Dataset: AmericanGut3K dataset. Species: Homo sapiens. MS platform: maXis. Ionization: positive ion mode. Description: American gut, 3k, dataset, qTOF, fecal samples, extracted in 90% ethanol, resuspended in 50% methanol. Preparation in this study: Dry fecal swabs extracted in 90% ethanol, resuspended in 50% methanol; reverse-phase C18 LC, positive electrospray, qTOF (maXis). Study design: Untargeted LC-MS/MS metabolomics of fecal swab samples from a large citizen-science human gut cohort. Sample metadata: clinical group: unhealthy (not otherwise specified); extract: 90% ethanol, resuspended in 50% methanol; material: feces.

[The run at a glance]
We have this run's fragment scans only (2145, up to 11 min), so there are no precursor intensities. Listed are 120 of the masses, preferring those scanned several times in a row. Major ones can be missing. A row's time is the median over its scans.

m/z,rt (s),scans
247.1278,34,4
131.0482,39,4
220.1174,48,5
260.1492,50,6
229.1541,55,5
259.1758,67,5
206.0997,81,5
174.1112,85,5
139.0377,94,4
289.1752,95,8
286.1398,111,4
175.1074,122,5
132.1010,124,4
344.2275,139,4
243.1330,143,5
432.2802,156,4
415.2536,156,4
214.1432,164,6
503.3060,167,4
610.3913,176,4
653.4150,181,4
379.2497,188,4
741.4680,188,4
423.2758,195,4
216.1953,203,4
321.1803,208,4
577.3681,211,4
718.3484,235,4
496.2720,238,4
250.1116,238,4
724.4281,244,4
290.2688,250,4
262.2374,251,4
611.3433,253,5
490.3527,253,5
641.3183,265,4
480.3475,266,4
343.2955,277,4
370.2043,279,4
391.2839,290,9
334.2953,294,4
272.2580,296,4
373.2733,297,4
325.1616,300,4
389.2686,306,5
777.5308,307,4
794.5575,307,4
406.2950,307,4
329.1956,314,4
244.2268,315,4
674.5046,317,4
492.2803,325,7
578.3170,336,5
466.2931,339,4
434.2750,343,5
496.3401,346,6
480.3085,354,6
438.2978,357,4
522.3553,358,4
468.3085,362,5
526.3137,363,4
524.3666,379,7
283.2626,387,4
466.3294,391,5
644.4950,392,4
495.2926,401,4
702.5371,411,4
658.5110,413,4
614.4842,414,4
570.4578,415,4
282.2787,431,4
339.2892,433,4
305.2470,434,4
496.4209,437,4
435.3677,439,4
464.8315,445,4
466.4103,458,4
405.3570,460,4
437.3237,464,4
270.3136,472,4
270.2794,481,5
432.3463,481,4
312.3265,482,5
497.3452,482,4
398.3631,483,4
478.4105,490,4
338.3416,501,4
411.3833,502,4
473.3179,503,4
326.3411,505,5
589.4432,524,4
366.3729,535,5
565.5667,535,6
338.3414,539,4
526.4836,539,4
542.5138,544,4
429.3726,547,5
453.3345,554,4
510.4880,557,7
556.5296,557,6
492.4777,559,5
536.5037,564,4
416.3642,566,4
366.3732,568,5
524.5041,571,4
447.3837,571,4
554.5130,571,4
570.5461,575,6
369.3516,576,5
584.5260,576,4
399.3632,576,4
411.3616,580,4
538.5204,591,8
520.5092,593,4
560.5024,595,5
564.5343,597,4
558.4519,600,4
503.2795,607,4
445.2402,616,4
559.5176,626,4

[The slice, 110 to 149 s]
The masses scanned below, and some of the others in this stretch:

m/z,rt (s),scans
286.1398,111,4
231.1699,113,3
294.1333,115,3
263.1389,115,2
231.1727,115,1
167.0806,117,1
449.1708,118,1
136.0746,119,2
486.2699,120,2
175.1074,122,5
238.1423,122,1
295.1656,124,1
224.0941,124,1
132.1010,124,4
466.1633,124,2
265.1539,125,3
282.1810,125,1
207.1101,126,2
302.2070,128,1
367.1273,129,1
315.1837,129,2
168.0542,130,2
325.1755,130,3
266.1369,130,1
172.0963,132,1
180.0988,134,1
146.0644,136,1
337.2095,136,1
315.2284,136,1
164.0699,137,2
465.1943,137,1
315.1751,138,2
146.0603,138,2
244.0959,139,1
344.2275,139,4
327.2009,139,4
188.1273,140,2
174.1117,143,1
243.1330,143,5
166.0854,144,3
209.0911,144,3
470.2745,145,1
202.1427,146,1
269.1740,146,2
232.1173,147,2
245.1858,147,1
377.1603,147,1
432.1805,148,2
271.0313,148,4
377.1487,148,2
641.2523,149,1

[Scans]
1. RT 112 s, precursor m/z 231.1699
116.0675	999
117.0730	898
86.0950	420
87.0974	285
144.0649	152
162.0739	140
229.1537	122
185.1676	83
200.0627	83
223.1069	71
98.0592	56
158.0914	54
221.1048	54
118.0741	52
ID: C11H23N2O3+; most likely C11H22N2O3 as [M+H]+. No structure assigned. Much of the strong signal is not assigned to this ion.

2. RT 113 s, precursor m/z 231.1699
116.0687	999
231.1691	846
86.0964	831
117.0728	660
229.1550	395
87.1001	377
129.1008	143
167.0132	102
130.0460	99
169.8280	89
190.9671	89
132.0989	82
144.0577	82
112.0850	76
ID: C11H23N2O3+; most likely C11H22N2O3 as [M+H]+. No structure assigned.

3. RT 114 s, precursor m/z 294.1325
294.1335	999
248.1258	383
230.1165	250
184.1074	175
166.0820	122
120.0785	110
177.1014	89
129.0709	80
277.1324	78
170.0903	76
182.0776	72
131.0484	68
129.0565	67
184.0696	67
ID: Best ion formula, uncertain: C15H20NO5+.

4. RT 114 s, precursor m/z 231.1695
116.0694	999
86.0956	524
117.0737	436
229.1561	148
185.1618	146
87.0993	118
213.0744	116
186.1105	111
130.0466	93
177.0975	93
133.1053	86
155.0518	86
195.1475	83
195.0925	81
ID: C11H23N2O3+; most likely C11H22N2O3 as [M+H]+. No structure assigned. Confidence 0.83. Likely class: Carboxylic acids and derivatives.
Annotated peaks: 86.0956: C5H12N+ | 116.0694: C5H10NO2+ | 186.1105: C9H16NO3+ | 195.1475: C11H19N2O+

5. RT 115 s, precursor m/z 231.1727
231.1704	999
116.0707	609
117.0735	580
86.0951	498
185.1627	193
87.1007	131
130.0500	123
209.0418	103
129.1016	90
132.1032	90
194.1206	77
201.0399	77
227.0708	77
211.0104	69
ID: Formula: undetermined. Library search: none.

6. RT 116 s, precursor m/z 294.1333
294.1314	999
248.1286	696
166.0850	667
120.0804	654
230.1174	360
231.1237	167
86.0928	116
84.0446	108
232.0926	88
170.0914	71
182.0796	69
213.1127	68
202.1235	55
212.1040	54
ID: C15H20NO5+; most likely C15H19NO5 as [M+H]+. No structure assigned. Confidence 0.93.
Chance of each structure for C15H19NO5 [M+H]+: 9% 6-[(1-carboxy-2-phenylethyl)amino]-6-oxohexanoic acid, O=C(O)CCCCC(=O)NC(Cc1ccccc1)C(=O)O (in silico) | 4% CC(=O)C(CCC(=O)O)NC(Cc1ccccc1)C(=O)O (in silico) | 87% something else
Annotated peaks: 84.0446: C4H6NO+ | 120.0804: C8H10N+ | 166.0850: C9H12NO2+ | 182.0796: C9H12NO3+ | 230.1174: C14H16NO2+ | 294.1314: C15H20NO5+ (precursor)

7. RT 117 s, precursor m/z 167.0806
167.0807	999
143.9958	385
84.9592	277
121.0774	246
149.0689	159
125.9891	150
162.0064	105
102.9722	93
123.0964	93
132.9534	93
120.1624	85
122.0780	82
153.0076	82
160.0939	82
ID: Best ion formula, uncertain: C8H11N2O2+. A better scan would help confirm this.

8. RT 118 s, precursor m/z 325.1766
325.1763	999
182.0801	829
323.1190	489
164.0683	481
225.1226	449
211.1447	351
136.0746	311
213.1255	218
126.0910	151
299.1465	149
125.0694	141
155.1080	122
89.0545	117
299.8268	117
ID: Best ion formula, uncertain: C16H25N2O5+. A better scan would help confirm this.

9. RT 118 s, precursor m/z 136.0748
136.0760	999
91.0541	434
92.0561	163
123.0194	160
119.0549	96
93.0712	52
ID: Best ion formula, uncertain: C8H10NO+.

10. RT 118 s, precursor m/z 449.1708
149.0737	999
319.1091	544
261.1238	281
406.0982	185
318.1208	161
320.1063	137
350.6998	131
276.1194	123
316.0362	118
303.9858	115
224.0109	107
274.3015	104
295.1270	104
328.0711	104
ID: Formula: undetermined. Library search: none.

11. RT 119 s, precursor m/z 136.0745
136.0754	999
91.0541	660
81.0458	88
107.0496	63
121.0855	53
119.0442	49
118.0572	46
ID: Best ion formula, uncertain: C8H10NO+. A better scan would help confirm this. Confidence 0.60.
Annotated peaks: 91.0541: C7H7+ | 136.0754: C8H10NO+ (precursor)

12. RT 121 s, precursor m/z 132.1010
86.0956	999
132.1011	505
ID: Tentatively Leucine, CC(C)CC(N)C(=O)O or a related isomer (C6H13NO2, [M+H]+). A better scan would help confirm this. Confidence 0.53.
Annotated peaks: 86.0956: C5H12N+ | 132.1011: C6H14NO2+ (precursor)

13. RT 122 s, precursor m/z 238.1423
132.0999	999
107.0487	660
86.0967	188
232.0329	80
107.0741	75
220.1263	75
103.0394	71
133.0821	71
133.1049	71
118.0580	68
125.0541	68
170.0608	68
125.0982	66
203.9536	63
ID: C13H20NO3+; most likely C13H19NO3 as [M+H]+. No structure assigned.

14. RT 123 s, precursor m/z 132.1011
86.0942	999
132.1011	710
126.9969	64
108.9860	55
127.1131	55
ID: Composition C6H14NO2+; not identified further. A better scan would help confirm this.

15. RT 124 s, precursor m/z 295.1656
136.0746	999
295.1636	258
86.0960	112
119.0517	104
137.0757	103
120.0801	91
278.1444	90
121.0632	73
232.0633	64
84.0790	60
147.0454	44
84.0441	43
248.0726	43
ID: Tentatively H-Tyr-Leu-OH, CC(C)CC(NC(=O)C(N)Cc1ccc(O)cc1)C(=O)O or a related isomer (C15H22N2O4, [M+H]+). Confidence 0.58.
Annotated peaks: 84.0441: C4H6NO+ | 86.0960: C5H12N+ | 120.0801: C8H10N+ | 121.0632: C8H9O+ | 136.0746: C8H10NO+ | 295.1636: C15H23N2O4+ (precursor)

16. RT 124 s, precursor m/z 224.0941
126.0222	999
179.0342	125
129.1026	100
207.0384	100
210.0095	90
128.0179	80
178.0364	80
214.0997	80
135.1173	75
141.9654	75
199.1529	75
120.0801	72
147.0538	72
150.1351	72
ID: Tentatively hexanoyltaurine, CCCCCC(=O)NCCS(=O)(=O)O (C8H17NO4S, [M+H]+). Confidence 0.52. Likely class: Fatty Acyls.
Chance of each structure for C8H17NO4S [M+H]+: 52% hexanoyltaurine, CCCCCC(=O)NCCS(=O)(=O)O | 48% something else
Annotated peaks: 120.0801: C8H10N+ | 126.0222: C2H8NO3S+

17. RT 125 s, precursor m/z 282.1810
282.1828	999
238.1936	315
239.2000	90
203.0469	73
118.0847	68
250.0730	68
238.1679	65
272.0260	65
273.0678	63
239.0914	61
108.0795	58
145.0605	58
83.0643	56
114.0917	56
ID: By mass alone: 118.0847 C5H12NO2+, 114.0917 C6H12NO+, 108.0795 C7H10N+. Formula: undetermined. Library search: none.

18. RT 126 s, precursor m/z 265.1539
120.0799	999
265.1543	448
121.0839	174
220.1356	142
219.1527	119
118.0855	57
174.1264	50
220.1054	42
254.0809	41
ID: C14H21N2O3+; most likely C14H20N2O3 as [M+H]+. No structure assigned. A better scan would help confirm this. Confidence 0.88.
Chance of each structure for C14H20N2O3 [M+H]+: 13% Phenylalanylvaline, CC(C)C(NC(=O)C(N)Cc1ccccc1)C(=O)O | 87% something else
Annotated peaks: 118.0855: C5H12NO2+ | 120.0799: C8H10N+ | 174.1264: C12H16N+ | 265.1543: C14H21N2O3+ (precursor)

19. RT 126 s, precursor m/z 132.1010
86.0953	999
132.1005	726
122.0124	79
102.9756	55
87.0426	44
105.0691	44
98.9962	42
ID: Best ion formula, uncertain: C6H14NO2+. A better scan would help confirm this. Confidence 0.51.
Annotated peaks: 86.0953: C5H12N+ | 87.0426: C4H7O2+ | 132.1005: C6H14NO2+ (precursor)

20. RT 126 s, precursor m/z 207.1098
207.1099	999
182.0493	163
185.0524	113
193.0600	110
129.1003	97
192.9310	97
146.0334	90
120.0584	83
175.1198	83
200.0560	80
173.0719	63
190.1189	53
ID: Best ion formula, uncertain: C9H16N2NaO2+. This ion alone may not settle the call.

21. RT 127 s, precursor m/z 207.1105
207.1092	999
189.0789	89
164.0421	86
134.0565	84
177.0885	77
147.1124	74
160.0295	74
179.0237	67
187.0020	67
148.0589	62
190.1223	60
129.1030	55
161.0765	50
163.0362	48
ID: Best ion formula, uncertain: C9H16N2NaO2+. This ion alone may not settle the call.

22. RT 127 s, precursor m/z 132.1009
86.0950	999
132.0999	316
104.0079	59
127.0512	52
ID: Best ion formula, uncertain: C6H14NO2+. Confidence 0.76.
Chance of each structure for C6H13NO2 [M+H]+: 11% Isoleucine, CCC(C)C(N)C(=O)O | 89% something else
Annotated peaks: 86.0950: C5H12N+ | 132.0999: C6H14NO2+ (precursor)

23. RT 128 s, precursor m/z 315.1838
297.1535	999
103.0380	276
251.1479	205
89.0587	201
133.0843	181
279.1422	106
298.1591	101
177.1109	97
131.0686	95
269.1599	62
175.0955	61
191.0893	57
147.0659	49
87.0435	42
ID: Probably not a sample metabolite as such: magnesium adduct ion, MgC15H31O3S+. Confidence 0.50.

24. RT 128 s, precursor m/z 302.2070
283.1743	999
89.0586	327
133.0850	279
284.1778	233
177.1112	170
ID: Probably not a sample metabolite as such: magnesium adduct ion, MgC16H31O2Na+. Confidence 0.53.

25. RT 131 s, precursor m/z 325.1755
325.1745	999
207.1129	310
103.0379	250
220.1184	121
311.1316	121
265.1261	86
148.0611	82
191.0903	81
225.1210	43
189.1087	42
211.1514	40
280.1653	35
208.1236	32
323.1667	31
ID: C16H25N2O5+; most likely C16H24N2O5 as [M+H]+. No structure assigned. A better scan would help confirm this. Confidence 0.77.
Annotated peaks: 103.0379: C4H7O3+ | 148.0611: C8H8N2O+• | 191.0903: C8H15O5+ | 207.1129: C11H15N2O2+ | 220.1184: C12H16N2O2+• | 225.1210: C11H17N2O3+ | 325.1745: C16H25N2O5+ (precursor)

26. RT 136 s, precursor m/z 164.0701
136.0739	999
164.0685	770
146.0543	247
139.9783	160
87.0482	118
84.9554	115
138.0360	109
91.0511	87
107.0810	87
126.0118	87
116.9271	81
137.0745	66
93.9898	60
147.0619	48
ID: C9H10NO2+; most likely C9H9NO2 as [M+H]+. No structure assigned. Confidence 0.84.
Chance of each structure for C9H9NO2 [M+H]+: 5% O=CNC=Cc1ccc(O)cc1 | 3% 7-amino-2,3-dihydro-1-benzofuran-4-carbaldehyde, Nc1ccc(C=O)c2c1OCC2 | 3% 6-methyl-4H-1,2-benzoxazin-3-one, Cc1ccc2c(c1)CC(=O)NO2 | 3% 2-methyl-4H-1,4-benzoxazin-3-one, CC1Oc2ccccc2NC1=O | 86% something else
Annotated peaks: 136.0739: C8H10NO+ | 164.0685: C9H10NO2+ (precursor)

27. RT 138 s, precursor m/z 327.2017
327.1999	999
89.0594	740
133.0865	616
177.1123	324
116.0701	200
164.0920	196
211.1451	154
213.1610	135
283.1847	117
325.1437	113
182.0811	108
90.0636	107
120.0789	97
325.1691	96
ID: By mass alone: 116.0701 C5H10NO2+, 89.0594 C4H9O2+. Commonly read as 89.0594 (polyethylene glycol unit), though other structures fit. Formula: undetermined. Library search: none.

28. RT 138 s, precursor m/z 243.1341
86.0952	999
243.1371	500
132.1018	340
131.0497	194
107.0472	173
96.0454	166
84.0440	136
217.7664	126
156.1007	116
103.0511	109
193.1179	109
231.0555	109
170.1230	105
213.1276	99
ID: Ranked ion formulas (unconfirmed): C11H19N2O4+, score 0.78. If right, neutral C11H18N2O4, [M+H]+. Under C11H19N2O4+: assigned product ions: 193.1179 C7H17N2O4+, 156.1007 C8H14NO2+, 132.1018 C6H14NO2+, 86.0952 C5H12N+, 84.0440 C4H6NO+. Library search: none.

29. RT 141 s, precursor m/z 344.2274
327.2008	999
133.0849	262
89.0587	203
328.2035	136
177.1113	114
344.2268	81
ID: heptaethylene glycol, OCCOCCOCCOCCOCCOCCOCCO; C14H30O8, [M+NH4]+. No standard was run. Confidence 0.97.
Chance of each structure for C14H30O8 [M+NH4]+: 97% heptaethylene glycol, OCCOCCOCCOCCOCCOCCOCCO | 3% something else
Annotated peaks: 89.0587: C4H9O2+ | 133.0849: C6H13O3+ | 177.1113: C8H17O4+ | 327.2008: C14H31O8+ | 344.2268: C14H34NO8+ (precursor)

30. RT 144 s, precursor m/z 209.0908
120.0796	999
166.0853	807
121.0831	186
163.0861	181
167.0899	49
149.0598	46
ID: [M+H]+ of C10H12N2O3, probably N-carbamoylphenylalanine, NC(=O)NC(Cc1ccccc1)C(=O)O. Confidence 0.74.
Chance of each structure for C10H12N2O3 [M+H]+: 74% N-carbamoylphenylalanine, NC(=O)NC(Cc1ccccc1)C(=O)O | 26% something else
Annotated peaks: 120.0796: C8H10N+ phenylalanine immonium | 149.0598: C9H9O2+ | 163.0861: C9H11N2O+ | 166.0853: C9H12NO2+

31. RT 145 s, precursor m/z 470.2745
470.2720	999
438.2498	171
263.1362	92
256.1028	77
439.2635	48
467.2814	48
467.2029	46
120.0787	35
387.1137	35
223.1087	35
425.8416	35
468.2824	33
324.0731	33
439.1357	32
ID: Best ion formula, uncertain: C24H40NO8+. This ion alone may not settle the call.

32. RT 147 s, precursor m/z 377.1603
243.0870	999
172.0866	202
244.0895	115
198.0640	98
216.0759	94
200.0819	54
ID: Ranked ion formulas (unconfirmed): C18H22FN4O4+, score 0.15. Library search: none.

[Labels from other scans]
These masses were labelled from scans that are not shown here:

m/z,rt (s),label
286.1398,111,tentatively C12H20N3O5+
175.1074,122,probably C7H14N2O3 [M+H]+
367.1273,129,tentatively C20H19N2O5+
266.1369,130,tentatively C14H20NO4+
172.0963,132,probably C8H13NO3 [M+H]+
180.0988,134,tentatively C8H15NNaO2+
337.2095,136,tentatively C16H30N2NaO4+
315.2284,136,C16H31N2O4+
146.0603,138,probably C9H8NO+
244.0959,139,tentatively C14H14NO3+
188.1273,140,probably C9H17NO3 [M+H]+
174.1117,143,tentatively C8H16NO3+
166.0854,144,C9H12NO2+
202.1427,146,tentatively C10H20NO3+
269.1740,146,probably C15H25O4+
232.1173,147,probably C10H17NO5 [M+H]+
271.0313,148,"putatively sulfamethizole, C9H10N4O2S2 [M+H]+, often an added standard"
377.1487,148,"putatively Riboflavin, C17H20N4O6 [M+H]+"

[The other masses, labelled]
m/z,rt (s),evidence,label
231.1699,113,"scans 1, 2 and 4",probably C11H22N2O3 [M+H]+ (the spectrum may be mixed)
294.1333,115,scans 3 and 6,probably C15H19NO5 [M+H]+
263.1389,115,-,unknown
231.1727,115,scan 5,unknown
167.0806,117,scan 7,tentatively C8H11N2O2+
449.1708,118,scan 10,unknown
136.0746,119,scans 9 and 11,tentatively C8H10NO+
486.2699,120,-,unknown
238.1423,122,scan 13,probably C13H19NO3 [M+H]+
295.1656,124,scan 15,"tentatively H-Tyr-Leu-OH or an isomer, C15H22N2O4 [M+H]+"
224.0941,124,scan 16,"tentatively hexanoyltaurine, C8H17NO4S [M+H]+"
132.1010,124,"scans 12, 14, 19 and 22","tentatively Leucine or an isomer, C6H13NO2 [M+H]+"
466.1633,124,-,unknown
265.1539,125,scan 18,probably C14H20N2O3 [M+H]+
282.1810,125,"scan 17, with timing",probably [M+NH4]+ of the molecule that gives 265.1539 (C14H20N2O3)
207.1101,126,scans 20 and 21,tentatively C9H16N2NaO2+
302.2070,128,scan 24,probably a magnesium adduct ion
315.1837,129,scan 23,probably a magnesium adduct ion
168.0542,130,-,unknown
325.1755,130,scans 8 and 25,probably C16H24N2O5 [M+H]+
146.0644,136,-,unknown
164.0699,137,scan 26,probably C9H9NO2 [M+H]+
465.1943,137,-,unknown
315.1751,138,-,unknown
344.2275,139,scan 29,"heptaethylene glycol, C14H30O8 [M+NH4]+, usually a lab contaminant"
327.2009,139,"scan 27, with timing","probably [M+H]+ of the molecule that gives 344.2275 (heptaethylene glycol), usually a lab contaminant"
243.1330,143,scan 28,unknown
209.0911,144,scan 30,"likely N-carbamoylphenylalanine, C10H12N2O3 [M+H]+"
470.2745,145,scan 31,tentatively C24H40NO8+
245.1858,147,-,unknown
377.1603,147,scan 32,unknown
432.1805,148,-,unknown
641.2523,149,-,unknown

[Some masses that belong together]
- At 125 s, 2 masses probably come from one molecule, C14H20N2O3: 265.1539 [M+H]+ and 282.1810 [M+NH4]+.
- At 139 s, 2 masses probably come from one molecule, heptaethylene glycol (C14H30O8), usually a lab contaminant: 344.2275 [M+NH4]+ and 327.2009 [M+H]+.